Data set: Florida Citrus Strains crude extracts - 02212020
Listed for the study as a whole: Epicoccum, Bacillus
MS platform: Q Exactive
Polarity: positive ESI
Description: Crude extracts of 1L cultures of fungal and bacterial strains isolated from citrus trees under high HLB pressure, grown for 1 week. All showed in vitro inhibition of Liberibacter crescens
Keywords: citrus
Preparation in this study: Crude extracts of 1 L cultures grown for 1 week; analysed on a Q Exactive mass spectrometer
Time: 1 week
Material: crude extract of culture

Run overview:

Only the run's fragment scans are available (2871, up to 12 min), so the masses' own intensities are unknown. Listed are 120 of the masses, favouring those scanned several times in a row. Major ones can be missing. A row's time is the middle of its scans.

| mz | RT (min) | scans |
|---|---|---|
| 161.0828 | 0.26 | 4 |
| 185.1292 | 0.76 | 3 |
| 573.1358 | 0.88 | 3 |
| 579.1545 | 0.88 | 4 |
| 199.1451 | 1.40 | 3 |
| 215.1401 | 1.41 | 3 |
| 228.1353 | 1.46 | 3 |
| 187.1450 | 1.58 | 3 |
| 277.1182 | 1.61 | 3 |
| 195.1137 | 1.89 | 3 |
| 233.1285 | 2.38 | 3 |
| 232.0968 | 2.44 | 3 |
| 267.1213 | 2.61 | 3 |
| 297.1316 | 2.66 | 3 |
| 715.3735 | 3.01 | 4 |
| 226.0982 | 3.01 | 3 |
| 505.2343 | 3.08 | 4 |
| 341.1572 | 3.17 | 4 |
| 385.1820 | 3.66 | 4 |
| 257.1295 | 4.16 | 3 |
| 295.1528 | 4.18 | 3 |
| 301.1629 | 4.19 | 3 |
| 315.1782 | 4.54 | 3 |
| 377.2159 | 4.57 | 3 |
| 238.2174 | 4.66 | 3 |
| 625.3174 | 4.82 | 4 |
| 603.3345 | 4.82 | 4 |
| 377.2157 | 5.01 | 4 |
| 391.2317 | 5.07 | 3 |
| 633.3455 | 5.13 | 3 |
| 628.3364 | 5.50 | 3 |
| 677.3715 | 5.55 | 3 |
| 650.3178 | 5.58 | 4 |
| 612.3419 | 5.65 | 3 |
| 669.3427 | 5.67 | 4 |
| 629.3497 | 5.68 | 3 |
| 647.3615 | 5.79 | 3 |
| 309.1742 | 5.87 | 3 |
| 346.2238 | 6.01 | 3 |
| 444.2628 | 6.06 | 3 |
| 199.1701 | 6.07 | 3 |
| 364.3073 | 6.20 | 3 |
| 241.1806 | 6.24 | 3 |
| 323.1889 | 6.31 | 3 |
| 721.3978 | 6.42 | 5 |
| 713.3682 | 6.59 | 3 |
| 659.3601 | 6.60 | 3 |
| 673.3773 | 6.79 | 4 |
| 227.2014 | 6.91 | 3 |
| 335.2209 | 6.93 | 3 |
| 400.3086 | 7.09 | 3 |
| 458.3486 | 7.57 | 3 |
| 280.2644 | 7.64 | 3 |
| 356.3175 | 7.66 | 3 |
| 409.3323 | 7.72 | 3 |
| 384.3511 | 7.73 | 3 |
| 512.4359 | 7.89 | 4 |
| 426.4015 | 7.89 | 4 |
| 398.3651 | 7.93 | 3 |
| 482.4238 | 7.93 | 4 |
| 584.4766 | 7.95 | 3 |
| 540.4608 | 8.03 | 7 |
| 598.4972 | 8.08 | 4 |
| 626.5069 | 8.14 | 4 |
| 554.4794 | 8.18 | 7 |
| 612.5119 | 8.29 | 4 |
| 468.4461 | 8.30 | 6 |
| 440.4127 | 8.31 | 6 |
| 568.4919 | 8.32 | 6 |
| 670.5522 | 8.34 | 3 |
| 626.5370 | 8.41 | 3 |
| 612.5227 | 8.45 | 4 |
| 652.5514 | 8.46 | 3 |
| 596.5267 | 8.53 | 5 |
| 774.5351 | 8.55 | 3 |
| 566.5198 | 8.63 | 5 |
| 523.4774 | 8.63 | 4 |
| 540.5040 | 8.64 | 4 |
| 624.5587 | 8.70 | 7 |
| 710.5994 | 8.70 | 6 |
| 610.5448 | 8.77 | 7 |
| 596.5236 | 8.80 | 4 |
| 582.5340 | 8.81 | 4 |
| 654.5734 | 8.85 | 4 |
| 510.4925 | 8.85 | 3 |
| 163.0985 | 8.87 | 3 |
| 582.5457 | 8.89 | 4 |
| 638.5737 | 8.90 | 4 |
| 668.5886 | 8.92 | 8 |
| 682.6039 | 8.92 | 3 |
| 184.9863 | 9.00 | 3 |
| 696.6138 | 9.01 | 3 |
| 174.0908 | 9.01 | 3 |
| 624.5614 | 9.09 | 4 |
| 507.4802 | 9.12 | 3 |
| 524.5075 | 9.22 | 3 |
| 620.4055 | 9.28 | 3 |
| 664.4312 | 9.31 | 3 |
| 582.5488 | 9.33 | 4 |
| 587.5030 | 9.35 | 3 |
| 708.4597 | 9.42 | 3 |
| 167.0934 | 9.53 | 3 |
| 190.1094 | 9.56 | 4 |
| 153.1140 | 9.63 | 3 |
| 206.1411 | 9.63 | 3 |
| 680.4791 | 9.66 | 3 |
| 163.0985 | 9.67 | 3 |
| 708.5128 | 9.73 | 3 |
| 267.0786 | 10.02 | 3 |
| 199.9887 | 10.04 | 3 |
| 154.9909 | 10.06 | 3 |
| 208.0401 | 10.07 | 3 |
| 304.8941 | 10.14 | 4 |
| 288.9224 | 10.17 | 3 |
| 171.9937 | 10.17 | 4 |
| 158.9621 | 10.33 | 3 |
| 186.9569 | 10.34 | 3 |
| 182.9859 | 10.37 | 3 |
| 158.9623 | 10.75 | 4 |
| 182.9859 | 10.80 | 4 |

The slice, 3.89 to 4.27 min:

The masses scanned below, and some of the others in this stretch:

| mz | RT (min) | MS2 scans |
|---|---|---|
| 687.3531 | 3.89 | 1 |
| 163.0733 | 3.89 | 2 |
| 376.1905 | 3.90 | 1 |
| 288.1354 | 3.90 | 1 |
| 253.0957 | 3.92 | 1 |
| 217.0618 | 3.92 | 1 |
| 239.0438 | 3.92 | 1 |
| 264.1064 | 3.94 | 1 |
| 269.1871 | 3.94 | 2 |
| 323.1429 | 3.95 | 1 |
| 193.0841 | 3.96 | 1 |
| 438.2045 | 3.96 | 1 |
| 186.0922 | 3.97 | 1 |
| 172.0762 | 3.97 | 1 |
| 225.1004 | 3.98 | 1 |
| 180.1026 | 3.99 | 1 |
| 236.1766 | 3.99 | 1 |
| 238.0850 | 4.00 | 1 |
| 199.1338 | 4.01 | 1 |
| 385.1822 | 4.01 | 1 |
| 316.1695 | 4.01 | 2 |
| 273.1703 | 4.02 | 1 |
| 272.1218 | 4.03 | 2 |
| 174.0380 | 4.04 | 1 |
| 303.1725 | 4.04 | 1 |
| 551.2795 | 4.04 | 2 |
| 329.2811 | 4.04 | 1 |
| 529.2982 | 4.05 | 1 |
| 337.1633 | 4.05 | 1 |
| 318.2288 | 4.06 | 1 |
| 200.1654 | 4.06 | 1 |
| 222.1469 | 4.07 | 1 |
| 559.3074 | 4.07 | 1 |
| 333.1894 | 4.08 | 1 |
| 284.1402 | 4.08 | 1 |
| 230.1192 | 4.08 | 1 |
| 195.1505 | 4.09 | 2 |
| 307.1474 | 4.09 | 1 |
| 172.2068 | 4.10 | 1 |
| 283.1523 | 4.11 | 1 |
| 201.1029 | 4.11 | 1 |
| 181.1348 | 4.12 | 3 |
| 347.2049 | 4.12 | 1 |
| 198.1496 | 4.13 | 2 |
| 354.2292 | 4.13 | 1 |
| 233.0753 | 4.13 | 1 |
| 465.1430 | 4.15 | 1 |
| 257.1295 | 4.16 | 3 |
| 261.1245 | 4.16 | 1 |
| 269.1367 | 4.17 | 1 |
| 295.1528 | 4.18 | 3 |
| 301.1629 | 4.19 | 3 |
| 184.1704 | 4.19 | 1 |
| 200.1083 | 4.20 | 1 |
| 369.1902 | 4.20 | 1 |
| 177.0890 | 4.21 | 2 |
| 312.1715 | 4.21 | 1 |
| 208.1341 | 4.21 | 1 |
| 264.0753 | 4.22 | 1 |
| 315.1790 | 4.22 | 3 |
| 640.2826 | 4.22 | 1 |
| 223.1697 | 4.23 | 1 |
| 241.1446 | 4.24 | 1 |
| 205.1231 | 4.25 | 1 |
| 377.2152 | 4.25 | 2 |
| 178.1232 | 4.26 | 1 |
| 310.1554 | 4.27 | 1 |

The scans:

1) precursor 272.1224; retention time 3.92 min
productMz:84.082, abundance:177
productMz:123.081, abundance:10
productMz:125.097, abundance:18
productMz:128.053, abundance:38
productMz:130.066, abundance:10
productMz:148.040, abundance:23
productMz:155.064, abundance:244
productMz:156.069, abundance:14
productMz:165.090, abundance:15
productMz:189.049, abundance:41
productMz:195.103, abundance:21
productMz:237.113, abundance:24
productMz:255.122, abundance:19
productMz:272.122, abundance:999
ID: Ion C15H18N3S+, likely [M+H]+ of C15H17N3S; structure open.
Peak assignments:
- m/z 84.082 C5H10N+
- m/z 128.053 C6H10NS+
- m/z 130.066 C9H8N+
- m/z 155.064 C7H11N2S+
- m/z 189.049 C10H9N2S+
- m/z 272.122 C15H18N3S+ precursor

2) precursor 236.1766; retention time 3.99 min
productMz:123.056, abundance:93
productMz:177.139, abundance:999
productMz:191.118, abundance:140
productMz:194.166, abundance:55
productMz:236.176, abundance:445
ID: Composition C13H22N3O+; not identified further.
Peak assignments:
- m/z 123.056 C6H7N2O+
- m/z 177.139 C11H17N2+
- m/z 191.118 C11H15N2O+
- m/z 194.166 C11H20N3+
- m/z 236.176 C13H22N3O+ precursor

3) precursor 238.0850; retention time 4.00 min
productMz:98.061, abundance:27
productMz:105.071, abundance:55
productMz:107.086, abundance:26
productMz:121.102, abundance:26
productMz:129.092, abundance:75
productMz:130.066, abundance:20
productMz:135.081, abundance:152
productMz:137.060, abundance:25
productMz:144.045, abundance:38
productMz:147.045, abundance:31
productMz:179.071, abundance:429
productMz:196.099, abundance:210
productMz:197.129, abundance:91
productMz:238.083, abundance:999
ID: Fragments with one fitting formula: 135.081 C9H11O+, 129.092 C7H13O2+, 107.086 C8H11+, 105.071 C8H9+, 98.061 C5H8NO+. No confident formula. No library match.

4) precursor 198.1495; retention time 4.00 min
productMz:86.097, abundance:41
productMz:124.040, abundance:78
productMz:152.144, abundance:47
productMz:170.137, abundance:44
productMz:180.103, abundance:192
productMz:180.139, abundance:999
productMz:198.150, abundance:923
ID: Ion C11H20NO2+, likely [M+H]+ of C11H19NO2; structure open.
Peak assignments:
- m/z 86.097 C5H12N+
- m/z 152.144 C10H18N+
- m/z 180.139 C11H18NO+
- m/z 198.150 C11H20NO2+ precursor

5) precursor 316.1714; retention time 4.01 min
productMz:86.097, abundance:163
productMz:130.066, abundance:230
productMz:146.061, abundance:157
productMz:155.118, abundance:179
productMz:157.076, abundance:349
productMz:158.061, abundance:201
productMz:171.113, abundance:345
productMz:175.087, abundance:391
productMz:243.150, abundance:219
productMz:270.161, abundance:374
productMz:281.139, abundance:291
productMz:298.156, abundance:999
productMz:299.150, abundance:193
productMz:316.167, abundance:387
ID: Fragments with one fitting formula: 130.066 C9H8N+, 86.097 C5H12N+. No confident formula. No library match.

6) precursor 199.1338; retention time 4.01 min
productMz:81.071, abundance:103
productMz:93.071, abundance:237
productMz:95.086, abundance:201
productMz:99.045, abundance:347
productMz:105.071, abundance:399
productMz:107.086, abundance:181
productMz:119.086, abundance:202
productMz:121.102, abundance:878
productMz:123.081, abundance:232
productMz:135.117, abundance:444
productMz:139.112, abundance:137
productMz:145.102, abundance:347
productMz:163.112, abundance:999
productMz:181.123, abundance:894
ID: Ion C11H19O3+, likely [M+H]+ of C11H18O3; structure open.
Peak assignments:
- m/z 81.071 C6H9+
- m/z 93.071 C7H9+
- m/z 95.086 C7H11+
- m/z 99.045 C5H7O2+
- m/z 105.071 C8H9+
- m/z 107.086 C8H11+
- m/z 119.086 C9H11+
- m/z 121.102 C9H13+
- m/z 123.081 C8H11O+
- m/z 135.117 C10H15+
- m/z 139.112 C9H15O+
- m/z 145.102 C11H13+
- m/z 163.112 C11H15O+
- m/z 181.123 C11H17O2+

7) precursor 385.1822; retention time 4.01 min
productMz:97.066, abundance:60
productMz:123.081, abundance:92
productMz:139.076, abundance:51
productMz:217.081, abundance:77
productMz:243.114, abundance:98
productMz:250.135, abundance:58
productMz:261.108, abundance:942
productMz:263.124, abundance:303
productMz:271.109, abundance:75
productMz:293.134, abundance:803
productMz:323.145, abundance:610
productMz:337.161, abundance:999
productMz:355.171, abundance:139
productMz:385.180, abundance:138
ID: Tentatively COCN(CO)c1nc(N(CO)COC)nc(N(COC)COC)n1 (C13H26N6O6, [M+Na]+).
Structure candidates for C13H26N6O6 [M+Na]+, most likely first:
- COCN(CO)c1nc(N(CO)COC)nc(N(COC)COC)n1, p=51%
- COCN(COC)c1nc(N(CO)CO)nc(N(COC)COC)n1, p=10%
- none of these, p=39%
Peak assignments:
- m/z 97.066 C6H9O+
- m/z 123.081 C8H11O+
- m/z 139.076 C8H11O2+
- m/z 217.081 C6H14N2NaO5+
- m/z 293.134 C10H18N6NaO3+
- m/z 323.145 C11H20N6NaO4+
- m/z 337.161 C12H22N6NaO4+
- m/z 355.171 C12H24N6NaO5+
- m/z 385.180 C13H26N6NaO6+ precursor

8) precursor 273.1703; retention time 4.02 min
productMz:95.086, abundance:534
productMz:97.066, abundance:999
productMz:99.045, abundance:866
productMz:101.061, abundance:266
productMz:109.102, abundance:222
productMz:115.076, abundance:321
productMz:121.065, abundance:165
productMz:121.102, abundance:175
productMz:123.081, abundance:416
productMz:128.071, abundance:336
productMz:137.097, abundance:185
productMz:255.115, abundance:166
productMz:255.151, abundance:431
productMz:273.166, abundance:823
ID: Fragments with one fitting formula: 137.097 C9H13O+, 123.081 C8H11O+, 121.102 C9H13+, 115.076 C6H11O2+, 109.102 C8H13+, 101.061 C5H9O2+, 99.045 C5H7O2+, 97.066 C6H9O+, 95.086 C7H11+. No confident formula. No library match.

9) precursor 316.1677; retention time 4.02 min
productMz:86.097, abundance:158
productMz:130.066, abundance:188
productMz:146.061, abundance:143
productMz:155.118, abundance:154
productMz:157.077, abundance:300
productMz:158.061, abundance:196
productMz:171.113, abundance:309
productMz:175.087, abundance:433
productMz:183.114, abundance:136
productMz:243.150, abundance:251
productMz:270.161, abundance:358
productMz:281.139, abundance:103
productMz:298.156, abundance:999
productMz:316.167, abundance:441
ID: [M+H]+ of C17H21N3O3; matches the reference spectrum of CC(C)CC1NC(=O)C2CC3(O)c4ccccc4NC3N2C1=O. Stereochemistry is not determined.
Peak assignments:
- m/z 86.097 C5H12N+
- m/z 130.066 C9H8N+
- m/z 146.061 C9H8NO+
- m/z 155.118 C8H15N2O+
- m/z 157.077 C10H9N2+
- m/z 158.061 C10H8NO+
- m/z 171.113 C8H15N2O2+
- m/z 175.087 C10H11N2O+
- m/z 183.114 C9H15N2O2+
- m/z 243.150 C15H19N2O+
- m/z 270.161 C16H20N3O+
- m/z 298.156 C17H20N3O2+
- m/z 316.167 C17H22N3O3+ precursor

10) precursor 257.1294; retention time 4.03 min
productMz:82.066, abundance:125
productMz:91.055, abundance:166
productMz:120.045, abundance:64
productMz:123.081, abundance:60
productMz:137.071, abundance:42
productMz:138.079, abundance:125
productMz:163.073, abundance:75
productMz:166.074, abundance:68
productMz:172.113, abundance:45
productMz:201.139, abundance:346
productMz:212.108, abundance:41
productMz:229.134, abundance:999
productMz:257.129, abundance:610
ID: Composition C15H17N2O2+; not identified further. Class: Carboxylic acids and derivatives.
Peak assignments:
- m/z 82.066 C5H8N+
- m/z 91.055 C7H7+
- m/z 120.045 C7H6NO+
- m/z 123.081 C8H11O+
- m/z 137.071 C7H9N2O+
- m/z 138.079 C7H10N2O+•
- m/z 172.113 C12H14N+
- m/z 201.139 C13H17N2+
- m/z 212.108 C14H14NO+
- m/z 229.134 C14H17N2O+
- m/z 257.129 C15H17N2O2+ precursor

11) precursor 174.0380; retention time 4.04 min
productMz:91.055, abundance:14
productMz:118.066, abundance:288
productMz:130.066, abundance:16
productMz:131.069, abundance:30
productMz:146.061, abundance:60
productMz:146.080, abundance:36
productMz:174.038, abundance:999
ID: Formula candidates: C10H8NS+, score 0.96. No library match.

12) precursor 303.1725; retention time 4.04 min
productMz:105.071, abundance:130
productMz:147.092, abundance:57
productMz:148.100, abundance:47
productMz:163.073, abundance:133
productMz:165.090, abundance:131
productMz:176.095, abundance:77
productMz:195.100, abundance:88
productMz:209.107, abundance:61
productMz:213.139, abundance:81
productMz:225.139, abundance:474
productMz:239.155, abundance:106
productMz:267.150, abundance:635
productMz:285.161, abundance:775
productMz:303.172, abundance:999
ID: Ion C17H23N2O3+, likely [M+H]+ of C17H22N2O3; structure open.
Peak assignments:
- m/z 105.071 C8H9+
- m/z 147.092 C9H11N2+
- m/z 176.095 C10H12N2O+•
- m/z 209.107 C14H13N2+
- m/z 213.139 C14H17N2+
- m/z 225.139 C15H17N2+
- m/z 239.155 C16H19N2+
- m/z 267.150 C17H19N2O+
- m/z 285.161 C17H21N2O2+
- m/z 303.172 C17H23N2O3+ precursor

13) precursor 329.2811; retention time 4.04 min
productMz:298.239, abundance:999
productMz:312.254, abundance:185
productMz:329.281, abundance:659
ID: Ion C18H37N2O3+, likely [M+H]+ of C18H36N2O3; structure open.
Structure candidates for C18H36N2O3 [M+H]+, most likely first:
- NCCCCNC(=O)CCCCCCCCCCCCC(=O)O (in silico), p=10%
- CNCCCNC(=O)CCCCCCCCCCCCC(=O)O (in silico), p=3%
- none of these, p=87%
Peak assignments:
- m/z 298.239 C17H32NO3+
- m/z 312.254 C18H34NO3+
- m/z 329.281 C18H37N2O3+ precursor

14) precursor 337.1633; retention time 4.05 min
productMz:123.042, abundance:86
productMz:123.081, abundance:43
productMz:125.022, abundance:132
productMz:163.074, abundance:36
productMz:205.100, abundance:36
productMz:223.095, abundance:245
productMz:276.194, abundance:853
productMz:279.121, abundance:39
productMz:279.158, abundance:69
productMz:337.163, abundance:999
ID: Ion formula probably C16H26NaO6+.

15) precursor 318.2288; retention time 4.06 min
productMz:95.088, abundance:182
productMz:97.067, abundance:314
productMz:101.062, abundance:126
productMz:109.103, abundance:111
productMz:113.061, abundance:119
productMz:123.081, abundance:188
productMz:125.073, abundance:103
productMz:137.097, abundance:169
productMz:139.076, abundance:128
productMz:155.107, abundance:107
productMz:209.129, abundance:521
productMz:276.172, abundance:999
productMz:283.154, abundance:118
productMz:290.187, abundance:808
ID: Fragments with one fitting formula: 155.107 C9H15O2+, 113.061 C6H9O2+. No confident formula. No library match.

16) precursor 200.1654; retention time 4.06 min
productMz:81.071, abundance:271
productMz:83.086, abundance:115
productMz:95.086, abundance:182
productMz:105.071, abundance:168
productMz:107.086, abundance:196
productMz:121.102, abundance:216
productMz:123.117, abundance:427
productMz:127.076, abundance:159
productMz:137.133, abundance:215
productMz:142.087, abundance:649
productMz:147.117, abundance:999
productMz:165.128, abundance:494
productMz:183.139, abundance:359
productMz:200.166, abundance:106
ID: Composition C11H22NO2+; not identified further.
Peak assignments:
- m/z 81.071 C6H9+
- m/z 83.086 C6H11+
- m/z 95.086 C7H11+
- m/z 105.071 C8H9+
- m/z 107.086 C8H11+
- m/z 121.102 C9H13+
- m/z 123.117 C9H15+
- m/z 127.076 C7H11O2+
- m/z 137.133 C10H17+
- m/z 147.117 C11H15+
- m/z 165.128 C11H17O+
- m/z 183.139 C11H19O2+
- m/z 200.166 C11H22NO2+ precursor

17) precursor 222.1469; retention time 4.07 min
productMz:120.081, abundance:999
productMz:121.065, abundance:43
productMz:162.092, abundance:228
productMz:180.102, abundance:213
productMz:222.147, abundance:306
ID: Composition C11H21NNaO2+; not identified further. Another ion of the same compound would help confirm this.
Peak assignments:
- m/z 120.081 C8H10N+
- m/z 121.065 C8H9O+
- m/z 222.147 C11H21NNaO2+ precursor

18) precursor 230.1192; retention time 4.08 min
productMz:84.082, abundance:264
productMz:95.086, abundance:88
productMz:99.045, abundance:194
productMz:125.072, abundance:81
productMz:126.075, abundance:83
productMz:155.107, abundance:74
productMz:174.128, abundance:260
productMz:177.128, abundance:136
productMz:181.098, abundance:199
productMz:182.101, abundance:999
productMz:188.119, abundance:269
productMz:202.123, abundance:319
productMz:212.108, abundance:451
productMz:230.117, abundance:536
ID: Mass differences fit H2O to 212.108. Fragments with one fitting formula: 174.128 C12H16N+, 99.045 C5H7O2+, 95.086 C7H11+, 84.082 C5H10N+. No confident formula. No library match.

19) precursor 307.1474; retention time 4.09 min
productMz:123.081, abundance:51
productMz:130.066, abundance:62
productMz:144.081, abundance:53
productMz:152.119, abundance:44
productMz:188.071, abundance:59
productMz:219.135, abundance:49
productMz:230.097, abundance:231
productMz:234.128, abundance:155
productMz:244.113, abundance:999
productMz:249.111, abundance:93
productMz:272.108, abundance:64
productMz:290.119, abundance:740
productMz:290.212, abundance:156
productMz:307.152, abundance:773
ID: Fragments with one fitting formula: 144.081 C10H10N+, 130.066 C9H8N+, 123.081 C8H11O+. No confident formula. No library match.

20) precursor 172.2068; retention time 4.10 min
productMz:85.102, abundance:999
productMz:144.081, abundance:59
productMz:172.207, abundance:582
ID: Composition C11H26N+; not identified further.
Peak assignments:
- m/z 85.102 C6H13+
- m/z 172.207 C11H26N+ precursor

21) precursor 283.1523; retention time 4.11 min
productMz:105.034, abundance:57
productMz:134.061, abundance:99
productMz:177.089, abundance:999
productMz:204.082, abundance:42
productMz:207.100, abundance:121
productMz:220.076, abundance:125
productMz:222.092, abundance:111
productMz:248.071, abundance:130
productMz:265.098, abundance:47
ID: Composition C11H19N6O3+; not identified further. Another ion of the same compound would help confirm this.
Peak assignments:
- m/z 105.034 C7H5O+
- m/z 134.061 C8H8NO+
- m/z 177.089 C7H9N6+
- m/z 207.100 C8H11N6O+

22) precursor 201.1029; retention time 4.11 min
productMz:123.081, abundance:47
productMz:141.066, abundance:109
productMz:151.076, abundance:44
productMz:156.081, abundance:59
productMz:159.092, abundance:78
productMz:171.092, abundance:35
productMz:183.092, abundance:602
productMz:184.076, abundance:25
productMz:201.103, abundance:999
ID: Ion C12H13N2O+, likely [M+H]+ of C12H12N2O; structure open. A better scan would help confirm this.
Peak assignments:
- m/z 123.081 C8H11O+
- m/z 156.081 C11H10N+
- m/z 159.092 C10H11N2+
- m/z 171.092 C11H11N2+
- m/z 183.092 C12H11N2+
- m/z 184.076 C12H10NO+
- m/z 201.103 C12H13N2O+ precursor

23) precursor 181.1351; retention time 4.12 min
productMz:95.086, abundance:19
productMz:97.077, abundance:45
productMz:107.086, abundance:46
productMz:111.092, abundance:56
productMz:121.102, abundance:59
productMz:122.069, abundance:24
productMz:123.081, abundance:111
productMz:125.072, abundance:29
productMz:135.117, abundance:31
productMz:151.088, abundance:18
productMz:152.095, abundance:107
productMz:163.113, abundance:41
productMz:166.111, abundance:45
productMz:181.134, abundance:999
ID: Ion C10H17N2O+, likely [M+H]+ of C10H16N2O; structure open.
Peak assignments:
- m/z 95.086 C7H11+
- m/z 97.077 C5H9N2+
- m/z 107.086 C8H11+
- m/z 111.092 C6H11N2+
- m/z 121.102 C9H13+
- m/z 123.081 C8H11O+
- m/z 125.072 C6H9N2O+
- m/z 151.088 C8H11N2O+
- m/z 152.095 C8H12N2O+•
- m/z 166.111 C9H14N2O+•
- m/z 181.134 C10H17N2O+ precursor

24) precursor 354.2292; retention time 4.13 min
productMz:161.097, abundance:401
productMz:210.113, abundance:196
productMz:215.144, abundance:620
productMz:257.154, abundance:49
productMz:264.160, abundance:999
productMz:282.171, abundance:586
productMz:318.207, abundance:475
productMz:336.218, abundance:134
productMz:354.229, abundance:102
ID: Ion formula probably C19H32NO5+.
Peak assignments:
- m/z 161.097 C11H13O+
- m/z 210.113 C11H16NO3+
- m/z 257.154 C17H21O2+
- m/z 264.160 C15H22NO3+
- m/z 282.171 C15H24NO4+
- m/z 318.207 C19H28NO3+
- m/z 336.218 C19H30NO4+
- m/z 354.229 C19H32NO5+ precursor

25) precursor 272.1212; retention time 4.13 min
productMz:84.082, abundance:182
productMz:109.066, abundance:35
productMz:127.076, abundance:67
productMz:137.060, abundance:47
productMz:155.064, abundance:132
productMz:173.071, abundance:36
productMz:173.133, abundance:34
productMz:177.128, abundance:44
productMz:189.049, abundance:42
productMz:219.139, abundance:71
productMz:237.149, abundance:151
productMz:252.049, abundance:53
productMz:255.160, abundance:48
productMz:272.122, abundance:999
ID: Fragments with one fitting formula: 84.082 C5H10N+. No confident formula. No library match.

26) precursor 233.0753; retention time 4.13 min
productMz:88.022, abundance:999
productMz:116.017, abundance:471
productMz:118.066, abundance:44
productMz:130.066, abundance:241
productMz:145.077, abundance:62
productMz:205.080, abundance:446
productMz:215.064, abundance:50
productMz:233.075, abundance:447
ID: Composition C12H13N2OS+; not identified further.
Peak assignments:
- m/z 88.022 C3H6NS+
- m/z 116.017 C4H6NOS+
- m/z 118.066 C8H8N+
- m/z 130.066 C9H8N+
- m/z 145.077 C9H9N2+
- m/z 205.080 C11H13N2S+
- m/z 215.064 C12H11N2S+
- m/z 233.075 C12H13N2OS+ precursor

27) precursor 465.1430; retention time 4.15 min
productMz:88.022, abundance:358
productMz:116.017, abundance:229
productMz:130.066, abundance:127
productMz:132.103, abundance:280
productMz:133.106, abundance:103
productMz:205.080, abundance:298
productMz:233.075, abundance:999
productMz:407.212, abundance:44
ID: Possibly a dimer of the ion at 233.075. Fragments with one fitting formula: 132.103 C6H14NO2+, 130.066 C9H8N+. Formula candidates: C24H25N4O2S2+, score 0.32. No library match.

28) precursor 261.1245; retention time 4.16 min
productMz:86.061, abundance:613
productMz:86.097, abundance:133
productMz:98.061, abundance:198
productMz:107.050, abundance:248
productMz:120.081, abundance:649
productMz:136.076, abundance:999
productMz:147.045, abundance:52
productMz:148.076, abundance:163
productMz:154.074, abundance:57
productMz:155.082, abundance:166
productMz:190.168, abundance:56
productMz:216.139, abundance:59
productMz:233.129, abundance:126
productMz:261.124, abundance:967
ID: Composition C14H17N2O3+; not identified further. Class: Carboxylic acids and derivatives.
Peak assignments:
- m/z 86.061 C4H8NO+
- m/z 86.097 C5H12N+
- m/z 98.061 C5H8NO+
- m/z 107.050 C7H7O+
- m/z 120.081 C8H10N+
- m/z 136.076 C8H10NO+
- m/z 147.045 C9H7O2+
- m/z 148.076 C9H10NO+
- m/z 155.082 C7H11N2O2+
- m/z 233.129 C13H17N2O2+
- m/z 261.124 C14H17N2O3+ precursor

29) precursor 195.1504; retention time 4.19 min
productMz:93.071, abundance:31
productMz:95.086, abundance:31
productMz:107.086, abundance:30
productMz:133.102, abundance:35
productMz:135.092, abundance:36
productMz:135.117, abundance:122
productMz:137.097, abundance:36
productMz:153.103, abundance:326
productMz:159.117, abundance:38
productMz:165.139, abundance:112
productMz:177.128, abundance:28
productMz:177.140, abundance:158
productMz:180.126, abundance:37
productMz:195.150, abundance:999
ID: Composition C11H19N2O+; not identified further.
Peak assignments:
- m/z 93.071 C7H9+
- m/z 95.086 C7H11+
- m/z 107.086 C8H11+
- m/z 133.102 C10H13+
- m/z 135.092 C8H11N2+
- m/z 135.117 C10H15+
- m/z 137.097 C9H13O+
- m/z 153.103 C8H13N2O+
- m/z 165.139 C10H17N2+
- m/z 177.140 C11H17N2+
- m/z 180.126 C10H16N2O+•
- m/z 195.150 C11H19N2O+ precursor

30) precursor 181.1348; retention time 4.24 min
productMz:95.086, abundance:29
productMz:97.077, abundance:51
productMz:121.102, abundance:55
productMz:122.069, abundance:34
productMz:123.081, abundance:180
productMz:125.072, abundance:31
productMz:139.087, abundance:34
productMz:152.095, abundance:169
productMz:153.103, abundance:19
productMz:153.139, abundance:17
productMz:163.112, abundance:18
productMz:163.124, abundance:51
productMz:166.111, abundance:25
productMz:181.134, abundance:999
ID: Ion C10H17N2O+, likely [M+H]+ of C10H16N2O; structure open.
Peak assignments:
- m/z 95.086 C7H11+
- m/z 97.077 C5H9N2+
- m/z 121.102 C9H13+
- m/z 123.081 C8H11O+
- m/z 125.072 C6H9N2O+
- m/z 139.087 C7H11N2O+
- m/z 152.095 C8H12N2O+•
- m/z 153.103 C8H13N2O+
- m/z 153.139 C9H17N2+
- m/z 163.124 C10H15N2+
- m/z 166.111 C9H14N2O+•
- m/z 181.134 C10H17N2O+ precursor

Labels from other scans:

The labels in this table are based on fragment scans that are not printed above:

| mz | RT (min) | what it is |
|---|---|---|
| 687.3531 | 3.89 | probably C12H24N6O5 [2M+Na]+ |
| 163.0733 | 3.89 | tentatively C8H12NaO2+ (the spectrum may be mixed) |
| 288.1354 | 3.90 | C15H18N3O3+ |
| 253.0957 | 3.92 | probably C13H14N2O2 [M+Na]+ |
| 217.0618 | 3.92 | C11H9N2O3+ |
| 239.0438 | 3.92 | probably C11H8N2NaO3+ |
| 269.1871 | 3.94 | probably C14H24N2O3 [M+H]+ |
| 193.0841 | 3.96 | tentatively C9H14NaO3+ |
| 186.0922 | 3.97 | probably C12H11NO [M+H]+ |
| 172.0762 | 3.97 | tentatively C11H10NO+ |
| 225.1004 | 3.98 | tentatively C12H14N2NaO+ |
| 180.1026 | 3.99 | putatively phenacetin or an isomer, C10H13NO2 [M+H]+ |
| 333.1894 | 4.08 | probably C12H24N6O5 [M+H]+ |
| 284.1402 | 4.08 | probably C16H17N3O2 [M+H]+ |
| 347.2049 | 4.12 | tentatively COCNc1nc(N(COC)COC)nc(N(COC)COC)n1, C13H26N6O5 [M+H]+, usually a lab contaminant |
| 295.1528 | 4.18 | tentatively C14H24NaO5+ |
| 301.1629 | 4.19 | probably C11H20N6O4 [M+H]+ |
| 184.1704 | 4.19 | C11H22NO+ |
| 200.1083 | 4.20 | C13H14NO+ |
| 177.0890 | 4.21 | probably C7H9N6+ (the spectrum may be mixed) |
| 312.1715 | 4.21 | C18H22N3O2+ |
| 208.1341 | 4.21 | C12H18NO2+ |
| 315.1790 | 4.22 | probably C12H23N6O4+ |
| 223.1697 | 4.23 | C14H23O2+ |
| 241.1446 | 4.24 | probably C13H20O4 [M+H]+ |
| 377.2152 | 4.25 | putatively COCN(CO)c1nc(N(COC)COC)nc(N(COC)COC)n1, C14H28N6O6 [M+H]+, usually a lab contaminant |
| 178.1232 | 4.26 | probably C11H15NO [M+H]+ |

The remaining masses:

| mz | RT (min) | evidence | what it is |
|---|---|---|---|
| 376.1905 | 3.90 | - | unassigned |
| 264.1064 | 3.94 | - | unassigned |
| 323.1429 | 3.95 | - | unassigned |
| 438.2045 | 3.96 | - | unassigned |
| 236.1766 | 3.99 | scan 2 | C13H22N3O+ |
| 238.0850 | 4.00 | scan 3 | unassigned |
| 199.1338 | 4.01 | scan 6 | probably C11H18O3 [M+H]+ |
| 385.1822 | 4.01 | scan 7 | tentatively COCN(CO)c1nc(N(CO)COC)nc(N(COC)COC)n1, C13H26N6O6 [M+Na]+, usually a lab contaminant |
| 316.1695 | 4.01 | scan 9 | putatively CC(C)CC1NC(=O)C2CC3(O)c4ccccc4NC3N2C1=O or an isomer, C17H21N3O3 [M+H]+ |
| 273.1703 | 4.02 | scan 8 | unassigned |
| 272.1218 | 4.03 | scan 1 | probably C15H17N3S [M+H]+ |
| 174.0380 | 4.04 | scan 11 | unassigned |
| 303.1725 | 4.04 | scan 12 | probably C17H22N2O3 [M+H]+ |
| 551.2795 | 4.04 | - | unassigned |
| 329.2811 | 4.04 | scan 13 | probably C18H36N2O3 [M+H]+ |
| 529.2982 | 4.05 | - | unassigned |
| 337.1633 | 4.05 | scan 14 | tentatively C16H26NaO6+ |
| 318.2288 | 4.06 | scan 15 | unassigned |
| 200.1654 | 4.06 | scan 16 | C11H22NO2+ |
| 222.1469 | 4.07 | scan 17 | probably C11H21NNaO2+ |
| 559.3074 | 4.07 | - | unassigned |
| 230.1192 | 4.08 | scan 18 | unassigned |
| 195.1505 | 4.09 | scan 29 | C11H19N2O+ |
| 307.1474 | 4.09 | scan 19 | unassigned |
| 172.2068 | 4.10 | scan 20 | C11H26N+ |
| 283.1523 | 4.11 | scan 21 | probably C11H19N6O3+ |
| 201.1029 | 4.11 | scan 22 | probably C12H12N2O [M+H]+ |
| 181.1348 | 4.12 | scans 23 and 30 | probably C10H16N2O [M+H]+ |
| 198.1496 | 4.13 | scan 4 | probably C11H19NO2 [M+H]+ |
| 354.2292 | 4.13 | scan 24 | tentatively C19H32NO5+ |
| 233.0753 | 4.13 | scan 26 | C12H13N2OS+ |
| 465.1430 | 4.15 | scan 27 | unassigned |
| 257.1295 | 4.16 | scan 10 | C15H17N2O2+ |
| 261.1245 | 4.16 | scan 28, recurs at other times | C14H17N2O3+ (perhaps background, or a peak's tail) |
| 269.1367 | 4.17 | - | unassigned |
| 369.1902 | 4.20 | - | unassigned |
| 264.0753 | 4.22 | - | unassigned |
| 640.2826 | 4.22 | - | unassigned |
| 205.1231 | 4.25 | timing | probably [M+H-2H2O]+ of the molecule that gives 241.1446 (C13H20O4) |
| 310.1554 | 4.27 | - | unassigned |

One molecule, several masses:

- At 4.24 min, 2 masses probably come from one molecule, C13H20O4: 241.1446 [M+H]+ and 205.1231 [M+H-2H2O]+.